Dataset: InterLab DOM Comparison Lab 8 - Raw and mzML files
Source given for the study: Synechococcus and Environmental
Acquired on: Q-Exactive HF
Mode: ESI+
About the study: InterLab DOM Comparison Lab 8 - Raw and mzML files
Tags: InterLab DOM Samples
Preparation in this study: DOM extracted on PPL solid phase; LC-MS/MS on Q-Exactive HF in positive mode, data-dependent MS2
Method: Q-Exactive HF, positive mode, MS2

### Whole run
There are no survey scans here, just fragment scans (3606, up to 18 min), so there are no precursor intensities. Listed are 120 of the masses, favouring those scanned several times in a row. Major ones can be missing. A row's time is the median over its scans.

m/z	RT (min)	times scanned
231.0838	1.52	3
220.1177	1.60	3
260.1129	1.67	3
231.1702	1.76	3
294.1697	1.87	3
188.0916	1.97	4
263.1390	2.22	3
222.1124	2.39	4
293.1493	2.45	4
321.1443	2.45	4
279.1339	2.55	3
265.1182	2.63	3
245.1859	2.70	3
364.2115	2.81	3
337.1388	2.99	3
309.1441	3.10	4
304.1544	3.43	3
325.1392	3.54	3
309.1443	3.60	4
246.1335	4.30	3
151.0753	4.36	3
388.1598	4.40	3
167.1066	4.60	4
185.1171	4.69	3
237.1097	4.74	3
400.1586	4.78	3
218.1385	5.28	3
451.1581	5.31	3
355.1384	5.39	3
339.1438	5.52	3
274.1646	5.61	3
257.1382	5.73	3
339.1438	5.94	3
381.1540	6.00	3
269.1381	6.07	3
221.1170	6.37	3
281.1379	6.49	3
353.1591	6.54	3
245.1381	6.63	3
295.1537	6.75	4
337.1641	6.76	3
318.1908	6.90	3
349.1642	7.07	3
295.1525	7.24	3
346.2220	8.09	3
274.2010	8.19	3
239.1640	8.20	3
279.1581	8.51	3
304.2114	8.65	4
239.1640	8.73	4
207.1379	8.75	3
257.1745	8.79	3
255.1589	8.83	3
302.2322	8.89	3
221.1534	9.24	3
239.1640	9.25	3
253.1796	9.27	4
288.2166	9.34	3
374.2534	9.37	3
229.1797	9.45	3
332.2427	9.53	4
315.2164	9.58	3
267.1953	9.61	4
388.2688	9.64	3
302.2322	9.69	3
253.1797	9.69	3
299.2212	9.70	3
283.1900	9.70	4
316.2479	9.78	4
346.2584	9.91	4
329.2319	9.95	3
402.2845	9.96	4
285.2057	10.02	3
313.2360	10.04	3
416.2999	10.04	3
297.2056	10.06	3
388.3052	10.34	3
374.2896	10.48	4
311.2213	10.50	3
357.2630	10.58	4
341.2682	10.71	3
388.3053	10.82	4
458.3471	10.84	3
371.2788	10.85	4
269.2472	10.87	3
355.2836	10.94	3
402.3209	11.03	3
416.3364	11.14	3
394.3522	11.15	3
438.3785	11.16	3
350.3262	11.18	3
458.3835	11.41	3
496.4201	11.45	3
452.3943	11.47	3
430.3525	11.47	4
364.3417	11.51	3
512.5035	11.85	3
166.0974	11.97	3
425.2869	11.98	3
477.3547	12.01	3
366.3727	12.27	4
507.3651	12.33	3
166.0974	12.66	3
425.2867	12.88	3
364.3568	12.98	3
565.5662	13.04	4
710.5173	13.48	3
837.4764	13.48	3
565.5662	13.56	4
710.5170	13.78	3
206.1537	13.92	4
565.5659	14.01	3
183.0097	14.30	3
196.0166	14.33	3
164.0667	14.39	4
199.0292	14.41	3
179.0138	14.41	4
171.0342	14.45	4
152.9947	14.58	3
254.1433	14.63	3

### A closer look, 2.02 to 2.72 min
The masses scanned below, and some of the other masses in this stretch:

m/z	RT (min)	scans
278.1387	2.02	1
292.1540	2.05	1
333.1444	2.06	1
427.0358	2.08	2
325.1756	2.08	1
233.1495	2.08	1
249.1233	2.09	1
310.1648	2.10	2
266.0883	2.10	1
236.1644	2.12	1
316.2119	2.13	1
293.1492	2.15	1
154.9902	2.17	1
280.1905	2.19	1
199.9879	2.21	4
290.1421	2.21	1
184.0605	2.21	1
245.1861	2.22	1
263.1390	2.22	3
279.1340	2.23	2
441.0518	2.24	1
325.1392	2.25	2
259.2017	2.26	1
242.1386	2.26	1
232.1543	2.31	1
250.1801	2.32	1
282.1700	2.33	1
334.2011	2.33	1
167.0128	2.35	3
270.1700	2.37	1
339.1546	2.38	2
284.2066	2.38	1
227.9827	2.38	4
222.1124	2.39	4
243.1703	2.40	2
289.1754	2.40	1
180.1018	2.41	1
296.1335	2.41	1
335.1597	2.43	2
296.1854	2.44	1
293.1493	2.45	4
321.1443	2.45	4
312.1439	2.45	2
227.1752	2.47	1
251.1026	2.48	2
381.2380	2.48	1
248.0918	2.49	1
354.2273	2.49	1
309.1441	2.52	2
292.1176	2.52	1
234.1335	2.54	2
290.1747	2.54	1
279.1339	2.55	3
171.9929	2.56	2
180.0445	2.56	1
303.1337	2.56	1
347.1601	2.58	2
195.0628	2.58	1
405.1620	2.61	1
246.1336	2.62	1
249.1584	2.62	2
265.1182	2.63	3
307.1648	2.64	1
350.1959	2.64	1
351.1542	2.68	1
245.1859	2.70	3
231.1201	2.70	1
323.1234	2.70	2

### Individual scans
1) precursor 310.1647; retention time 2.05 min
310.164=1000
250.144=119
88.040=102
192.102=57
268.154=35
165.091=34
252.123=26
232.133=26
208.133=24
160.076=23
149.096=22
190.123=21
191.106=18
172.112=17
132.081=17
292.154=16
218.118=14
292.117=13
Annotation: The ion is C16H24NO5+. Estimated probability 1.00.
Peak formulas, by exact mass:
- 88.040 = C3H6NO2+
- 132.081 = C9H10N+
- 149.096 = C10H13O+
- 160.076 = C10H10NO+
- 165.091 = C10H13O2+
- 172.112 = C12H14N+
- 190.123 = C12H16NO+
- 191.106 = C12H15O2+
- 192.102 = C11H14NO2+
- 208.133 = C12H18NO2+
- 218.118 = C13H16NO2+ (C3H8O3 lost)
- 232.133 = C14H18NO2+ (C2H6O3 lost)
- 250.144 = C14H20NO3+ (C2H4O2 lost)
- 252.123 = C13H18NO4+ (C3H6O lost)
- 268.154 = C14H22NO4+ (C2H2O lost)
- 292.154 = C16H22NO4+ (H2O lost)
- 310.164 = C16H24NO5+ precursor

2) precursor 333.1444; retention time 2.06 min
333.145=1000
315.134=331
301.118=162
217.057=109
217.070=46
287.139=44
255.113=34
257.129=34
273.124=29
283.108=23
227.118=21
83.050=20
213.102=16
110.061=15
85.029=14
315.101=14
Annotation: Likely formula C17H20N2O5 ([M+H]+, ion C17H21N2O5+). Estimated probability 0.84.
Peak formulas, by exact mass:
- 83.050 = C5H7O+
- 85.029 = C4H5O2+
- 110.061 = C6H8NO+
- 213.102 = C13H13N2O+
- 227.118 = C14H15N2O+
- 255.113 = C15H15N2O2+ (C2H6O3 lost)
- 257.129 = C15H17N2O2+ (C2H4O3 lost)
- 273.124 = C15H17N2O3+ (C2H4O2 lost)
- 283.108 = C16H15N2O3+
- 287.139 = C16H19N2O3+ (CH2O2 lost)
- 301.118 = C16H17N2O4+ (CH4O lost)
- 315.134 = C17H19N2O4+ (H2O lost)
- 333.145 = C17H21N2O5+ precursor

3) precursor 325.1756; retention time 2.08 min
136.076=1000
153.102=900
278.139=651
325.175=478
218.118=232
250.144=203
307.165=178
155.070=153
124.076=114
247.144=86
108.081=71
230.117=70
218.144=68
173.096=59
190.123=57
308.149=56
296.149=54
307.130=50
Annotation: The ion is C16H25N2O5+. Estimated probability 0.98.
Peak formulas, by exact mass:
- 108.081 = C7H10N+
- 124.076 = C7H10NO+
- 136.076 = C8H10NO+
- 153.102 = C8H13N2O+
- 155.070 = C8H11O3+
- 173.096 = C12H13O+
- 190.123 = C12H16NO+
- 218.118 = C13H16NO2+
- 230.117 = C14H16NO2+
- 247.144 = C14H19N2O2+ (C2H6O3 lost)
- 250.144 = C14H20NO3+ (C2H5NO2 lost)
- 278.139 = C15H20NO4+ (CH5NO lost)
- 296.149 = C15H22NO5+ (CH3N lost)
- 307.165 = C16H23N2O4+ (H2O lost)
- 308.149 = C16H22NO5+ (NH3 lost)
- 325.175 = C16H25N2O5+ precursor

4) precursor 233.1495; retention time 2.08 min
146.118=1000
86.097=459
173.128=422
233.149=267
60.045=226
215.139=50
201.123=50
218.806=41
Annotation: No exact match. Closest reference: Serylleucine, CC(C)CC(NC(=O)C(N)CO)C(=O)O ([M+H]+ 219.1339), shifted by +14.0157 (+CH2). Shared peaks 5, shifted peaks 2. That gives C10H20N2O4 ([M+H]+). Likely change: one more CH2 (methylated form or homolog). The scaffold is a hypothesis.
Peak formulas, by exact mass:
- 60.045 = C2H6NO+
- 86.097 = C5H12N+
- 146.118 = C7H16NO2+ (C3H5NO2 lost)
- 173.128 = C8H17N2O2+ (C2H4O2 lost)
- 201.123 = C9H17N2O3+ (CH4O lost)
- 215.139 = C10H19N2O3+ (H2O lost)
- 233.149 = C10H21N2O4+ precursor

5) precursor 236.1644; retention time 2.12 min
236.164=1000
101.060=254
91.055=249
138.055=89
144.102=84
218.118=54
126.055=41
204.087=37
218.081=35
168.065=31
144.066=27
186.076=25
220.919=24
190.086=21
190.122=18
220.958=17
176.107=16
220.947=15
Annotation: The ion is C14H22NO2+. Estimated probability 0.99.
Ranked candidates:
- benzyl-(4-methoxy-4-oxobutyl)-dimethylazanium, COC(=O)CCC[N+](C)(C)Cc1ccccc1 as [M]+ 0.24
- 5-(1-phenylpropan-2-ylamino)pentanoic acid, CC(Cc1ccccc1)NCCCCC(=O)O as [M+H]+ 0.05
- other 0.71
Peak formulas, by exact mass:
- 91.055 = C7H7+
- 101.060 = C5H9O2+
- 126.055 = C6H8NO2+
- 138.055 = C7H8NO2+ (C7H14 lost)
- 144.102 = C7H14NO2+ (C7H8 lost)
- 176.107 = C11H14NO+ (C3H8O lost)
- 190.122 = C12H16NO+ (C2H6O lost)
- 236.164 = C14H22NO2+ precursor

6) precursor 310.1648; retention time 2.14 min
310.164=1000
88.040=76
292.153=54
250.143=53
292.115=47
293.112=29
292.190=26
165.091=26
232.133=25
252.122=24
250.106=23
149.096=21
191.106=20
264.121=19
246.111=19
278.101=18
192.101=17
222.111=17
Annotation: Best ion formula, uncertain: C16H24NO5+. Another ion of the same compound would help confirm this.

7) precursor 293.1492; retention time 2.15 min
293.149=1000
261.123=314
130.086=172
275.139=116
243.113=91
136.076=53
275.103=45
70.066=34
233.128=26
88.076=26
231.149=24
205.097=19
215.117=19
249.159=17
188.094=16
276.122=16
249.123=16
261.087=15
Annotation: Best ion formula, uncertain: C15H21N2O4+. Estimated probability 0.84.
Peak formulas, by exact mass:
- 70.066 = C4H8N+
- 88.076 = C4H10NO+
- 130.086 = C6H12NO2+
- 136.076 = C8H10NO+
- 205.097 = C11H13N2O2+ (C4H8O2 lost)
- 215.117 = C13H15N2O+ (C2H6O3 lost)
- 231.149 = C14H19N2O+ (CH2O3 lost)
- 233.128 = C13H17N2O2+ (C2H4O2 lost)
- 243.113 = C14H15N2O2+
- 261.123 = C14H17N2O3+ (CH4O lost)
- 275.139 = C15H19N2O3+ (H2O lost)
- 293.149 = C15H21N2O4+ precursor

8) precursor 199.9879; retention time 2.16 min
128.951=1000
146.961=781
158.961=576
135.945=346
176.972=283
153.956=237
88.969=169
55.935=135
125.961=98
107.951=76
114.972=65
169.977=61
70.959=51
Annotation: Likely inorganic or metal-containing ion. Estimated probability 0.80.

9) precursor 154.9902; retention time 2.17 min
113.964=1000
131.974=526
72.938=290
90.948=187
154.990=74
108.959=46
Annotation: Likely inorganic or metal-containing ion. Estimated probability 0.80.

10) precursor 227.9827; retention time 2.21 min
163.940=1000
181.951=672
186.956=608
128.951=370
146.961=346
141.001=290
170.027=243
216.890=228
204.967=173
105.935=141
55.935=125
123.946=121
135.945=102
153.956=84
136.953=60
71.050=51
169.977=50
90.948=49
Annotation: Likely inorganic or metal-containing ion. Estimated probability 0.80.

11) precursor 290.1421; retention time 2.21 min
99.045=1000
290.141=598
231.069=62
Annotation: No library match. Ranked ion formulas (unconfirmed): C13H24NO4S+, score 0.85. The first would be C13H23NO4S as [M+H]+. Under C13H24NO4S+: assigned ions: 231.069 C10H15O4S+, 99.045 C5H7O2+.

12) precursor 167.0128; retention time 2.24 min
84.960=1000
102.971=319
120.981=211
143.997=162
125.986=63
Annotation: Likely inorganic or metal-containing ion. Estimated probability 0.80.

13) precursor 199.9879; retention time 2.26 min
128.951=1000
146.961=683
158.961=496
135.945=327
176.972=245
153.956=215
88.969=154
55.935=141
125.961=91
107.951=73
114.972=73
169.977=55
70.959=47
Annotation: Likely inorganic or metal-containing ion. Estimated probability 0.80.

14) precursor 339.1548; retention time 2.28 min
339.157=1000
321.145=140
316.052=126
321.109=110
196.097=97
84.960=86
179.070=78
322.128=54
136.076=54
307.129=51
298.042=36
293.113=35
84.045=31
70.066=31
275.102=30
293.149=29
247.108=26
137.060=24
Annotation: Likely formula C16H22N2O6 ([M+H]+, ion C16H23N2O6+). Estimated probability 0.73.
Ranked candidates for C16H22N2O6 [M+H]+:
- COC(=O)C(N)CCC(=O)NC(Cc1ccc(O)cc1)C(=O)OC 0.16
- COC(=O)CCC(N)C(=O)NC(Cc1ccc(O)cc1)C(=O)OC (in silico) 0.08
- other 0.76
Peak formulas, by exact mass:
- 70.066 = C4H8N+
- 84.045 = C4H6NO+
- 136.076 = C8H10NO+
- 137.060 = C8H9O2+
- 179.070 = C10H11O3+
- 196.097 = C10H14NO3+
- 247.108 = C13H15N2O3+ (C3H8O3 lost)
- 275.102 = C14H15N2O4+
- 293.113 = C14H17N2O5+ (C2H6O lost)
- 307.129 = C15H19N2O5+ (CH4O lost)
- 321.145 = C16H21N2O5+ (H2O lost)
- 339.157 = C16H23N2O6+ precursor

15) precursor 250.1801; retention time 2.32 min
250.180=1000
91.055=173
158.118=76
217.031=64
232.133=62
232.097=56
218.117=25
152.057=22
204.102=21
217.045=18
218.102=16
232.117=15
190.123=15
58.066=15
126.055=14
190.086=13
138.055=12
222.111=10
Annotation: The ion is C15H24NO2+.

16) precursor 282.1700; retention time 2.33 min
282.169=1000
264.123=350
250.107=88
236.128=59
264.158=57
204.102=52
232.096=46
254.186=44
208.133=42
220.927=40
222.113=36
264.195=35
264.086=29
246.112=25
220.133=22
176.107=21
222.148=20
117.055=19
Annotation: Likely formula C15H23NO4 ([M+H]+, ion C15H24NO4+).

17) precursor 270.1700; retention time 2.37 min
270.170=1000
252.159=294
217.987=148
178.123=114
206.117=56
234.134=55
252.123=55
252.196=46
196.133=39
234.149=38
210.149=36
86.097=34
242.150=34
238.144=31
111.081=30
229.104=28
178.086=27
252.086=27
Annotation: Likely formula C14H23NO4 ([M+H]+, ion C14H24NO4+). Estimated probability 0.78.
Peak formulas, by exact mass:
- 86.097 = C5H12N+
- 111.081 = C7H11O+
- 178.123 = C11H16NO+ (C3H8O3 lost)
- 196.133 = C11H18NO2+ (C3H6O2 lost)
- 206.117 = C12H16NO2+
- 210.149 = C12H20NO2+ (C2H4O2 lost)
- 234.149 = C14H20NO2+ (2 H2O lost)
- 238.144 = C13H20NO3+ (CH4O lost)
- 252.159 = C14H22NO3+ (H2O lost)
- 270.170 = C14H24NO4+ precursor

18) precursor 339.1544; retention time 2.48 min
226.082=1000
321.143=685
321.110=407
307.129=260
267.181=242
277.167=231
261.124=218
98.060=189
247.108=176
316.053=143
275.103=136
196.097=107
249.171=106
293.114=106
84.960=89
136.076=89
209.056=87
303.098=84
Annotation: The ion is C16H23N2O6+. Another ion of the same compound would help confirm this.

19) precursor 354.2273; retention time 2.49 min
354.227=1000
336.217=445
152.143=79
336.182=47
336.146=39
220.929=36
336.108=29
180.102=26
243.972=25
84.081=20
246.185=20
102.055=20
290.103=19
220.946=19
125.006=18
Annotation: Likely formula C19H31NO5 ([M+H]+, ion C19H32NO5+). Estimated probability 0.81.
Peak formulas, by exact mass:
- 84.081 = C5H10N+
- 102.055 = C4H8NO2+
- 152.143 = C10H18N+
- 180.102 = C10H14NO2+
- 246.185 = C16H24NO+
- 336.217 = C19H30NO4+ (H2O lost)
- 354.227 = C19H32NO5+ precursor

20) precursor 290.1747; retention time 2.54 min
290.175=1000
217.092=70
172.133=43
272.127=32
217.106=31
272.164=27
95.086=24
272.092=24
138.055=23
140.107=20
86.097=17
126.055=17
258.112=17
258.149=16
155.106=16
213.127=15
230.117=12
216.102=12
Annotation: Best ion formula, uncertain: C17H24NO3+. Estimated probability 0.85.
Peak formulas, by exact mass:
- 86.097 = C5H12N+
- 95.086 = C7H11+
- 126.055 = C6H8NO2+
- 138.055 = C7H8NO2+
- 140.107 = C8H14NO+
- 155.106 = C9H15O2+
- 172.133 = C9H18NO2+
- 216.102 = C13H14NO2+ (C4H10O lost)
- 230.117 = C14H16NO2+ (C3H8O lost)
- 258.149 = C16H20NO2+ (CH4O lost)
- 272.164 = C17H22NO2+ (H2O lost)
- 290.175 = C17H24NO3+ precursor

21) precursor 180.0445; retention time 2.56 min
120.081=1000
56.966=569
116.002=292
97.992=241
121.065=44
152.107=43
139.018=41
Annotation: Likely calcium adduct ion: CaC6H10N3O+. Estimated probability 0.77.

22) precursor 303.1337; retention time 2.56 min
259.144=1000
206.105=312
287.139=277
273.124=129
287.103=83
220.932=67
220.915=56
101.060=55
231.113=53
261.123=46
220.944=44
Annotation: Best ion formula, uncertain: C16H19N2O4+. Estimated probability 0.59.
Peak formulas, by exact mass:
- 101.060 = C5H9O2+
- 206.105 = C11H14N2O2+•
- 231.113 = C13H15N2O2+ (C3H4O2 lost)
- 259.144 = C15H19N2O2+ (CO2 lost)
- 261.123 = C14H17N2O3+ (C2H2O lost)
- 273.124 = C15H17N2O3+ (CH2O lost)
- 287.103 = C15H15N2O4+ (CH4 lost)

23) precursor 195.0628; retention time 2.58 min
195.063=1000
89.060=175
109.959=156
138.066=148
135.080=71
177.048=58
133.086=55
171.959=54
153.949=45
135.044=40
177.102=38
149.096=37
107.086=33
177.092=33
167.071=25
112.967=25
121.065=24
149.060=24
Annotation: Likely formula C8H12O4 ([M+Na]+, ion C8H12NaO4+).

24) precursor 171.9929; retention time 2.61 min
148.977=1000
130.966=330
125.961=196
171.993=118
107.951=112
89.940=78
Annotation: Likely inorganic or metal-containing ion. Estimated probability 0.80.

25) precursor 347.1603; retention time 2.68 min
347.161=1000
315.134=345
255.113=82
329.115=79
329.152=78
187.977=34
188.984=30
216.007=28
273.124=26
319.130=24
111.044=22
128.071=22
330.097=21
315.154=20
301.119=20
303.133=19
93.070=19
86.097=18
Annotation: Likely formula C18H22N2O5 ([M+H]+, ion C18H23N2O5+). Estimated probability 0.78.
Peak formulas, by exact mass:
- 86.097 = C5H12N+
- 93.070 = C7H9+
- 111.044 = C6H7O2+
- 128.071 = C6H10NO2+
- 255.113 = C15H15N2O2+ (C3H8O3 lost)
- 273.124 = C15H17N2O3+ (C3H6O2 lost)
- 301.119 = C16H17N2O4+ (C2H6O lost)
- 315.134 = C17H19N2O4+ (CH4O lost)
- 319.130 = C16H19N2O5+ (C2H4 lost)
- 347.161 = C18H23N2O5+ precursor

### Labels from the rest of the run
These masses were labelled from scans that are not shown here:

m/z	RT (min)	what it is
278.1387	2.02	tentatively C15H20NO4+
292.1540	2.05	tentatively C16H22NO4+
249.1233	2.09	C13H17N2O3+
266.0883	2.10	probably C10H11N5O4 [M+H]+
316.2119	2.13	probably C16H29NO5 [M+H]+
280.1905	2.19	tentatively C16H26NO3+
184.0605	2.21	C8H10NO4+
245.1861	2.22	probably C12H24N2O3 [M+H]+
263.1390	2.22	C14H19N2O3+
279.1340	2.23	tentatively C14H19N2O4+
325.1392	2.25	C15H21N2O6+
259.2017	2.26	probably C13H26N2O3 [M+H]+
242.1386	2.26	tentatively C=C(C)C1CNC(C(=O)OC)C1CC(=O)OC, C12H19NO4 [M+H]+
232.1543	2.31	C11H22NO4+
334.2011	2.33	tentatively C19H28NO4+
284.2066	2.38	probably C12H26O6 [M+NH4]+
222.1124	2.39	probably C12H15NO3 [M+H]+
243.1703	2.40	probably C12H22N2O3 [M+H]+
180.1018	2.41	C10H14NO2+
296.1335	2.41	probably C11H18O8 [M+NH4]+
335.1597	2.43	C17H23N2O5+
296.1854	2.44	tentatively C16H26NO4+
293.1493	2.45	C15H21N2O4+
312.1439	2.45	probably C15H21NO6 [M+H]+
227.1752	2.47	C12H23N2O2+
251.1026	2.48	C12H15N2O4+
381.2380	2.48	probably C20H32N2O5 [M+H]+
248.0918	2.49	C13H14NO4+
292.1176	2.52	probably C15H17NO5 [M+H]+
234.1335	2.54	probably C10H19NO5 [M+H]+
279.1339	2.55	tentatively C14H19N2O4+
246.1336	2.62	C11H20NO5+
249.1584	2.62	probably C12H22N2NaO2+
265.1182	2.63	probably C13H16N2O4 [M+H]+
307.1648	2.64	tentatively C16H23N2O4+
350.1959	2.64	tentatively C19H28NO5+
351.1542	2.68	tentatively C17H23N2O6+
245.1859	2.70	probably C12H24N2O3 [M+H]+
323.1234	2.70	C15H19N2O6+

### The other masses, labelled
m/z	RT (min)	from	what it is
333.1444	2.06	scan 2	probably C17H20N2O5 [M+H]+
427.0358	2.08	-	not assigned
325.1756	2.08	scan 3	C16H25N2O5+
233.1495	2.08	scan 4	probably C10H20N2O4 [M+H]+
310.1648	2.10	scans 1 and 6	C16H24NO5+
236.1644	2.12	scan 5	C14H22NO2+
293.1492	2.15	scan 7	tentatively C15H21N2O4+
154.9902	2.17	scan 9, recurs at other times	probably an inorganic or metal-containing ion (perhaps background, or a peak's tail)
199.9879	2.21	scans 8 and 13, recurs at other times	probably an inorganic or metal-containing ion (perhaps background, or a peak's tail)
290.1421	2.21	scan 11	not assigned
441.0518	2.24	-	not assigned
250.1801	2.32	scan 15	probably C15H24NO2+
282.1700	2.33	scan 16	probably C15H23NO4 [M+H]+
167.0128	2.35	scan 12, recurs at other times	probably an inorganic or metal-containing ion (perhaps background, or a peak's tail)
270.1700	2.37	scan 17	probably C14H23NO4 [M+H]+
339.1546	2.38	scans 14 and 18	probably C16H22N2O6 [M+H]+
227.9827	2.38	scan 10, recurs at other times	probably an inorganic or metal-containing ion (perhaps background, or a peak's tail)
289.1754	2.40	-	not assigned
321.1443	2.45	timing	probably [M+H-H2O]+ of the molecule that gives 339.1546 (C16H22N2O6)
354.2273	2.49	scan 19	probably C19H31NO5 [M+H]+
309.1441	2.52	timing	probably [M+NH4]+ of the molecule that gives 292.1176 (C15H17NO5)
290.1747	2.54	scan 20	tentatively C17H24NO3+
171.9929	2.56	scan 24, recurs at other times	probably an inorganic or metal-containing ion (perhaps background, or a peak's tail)
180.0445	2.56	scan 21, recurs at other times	probably a calcium adduct ion (perhaps background, or a peak's tail)
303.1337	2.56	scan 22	tentatively C16H19N2O4+
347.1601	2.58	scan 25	probably C18H22N2O5 [M+H]+
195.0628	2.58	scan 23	probably C8H12O4 [M+Na]+
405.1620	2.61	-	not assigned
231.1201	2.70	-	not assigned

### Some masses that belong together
- At 2.38 min, 2 masses probably come from one molecule, C16H22N2O6: 339.1546 [M+H]+ and 321.1443 [M+H-H2O]+.
- At 2.52 min, 2 masses probably come from one molecule, C15H17NO5: 292.1176 [M+H]+ and 309.1441 [M+NH4]+.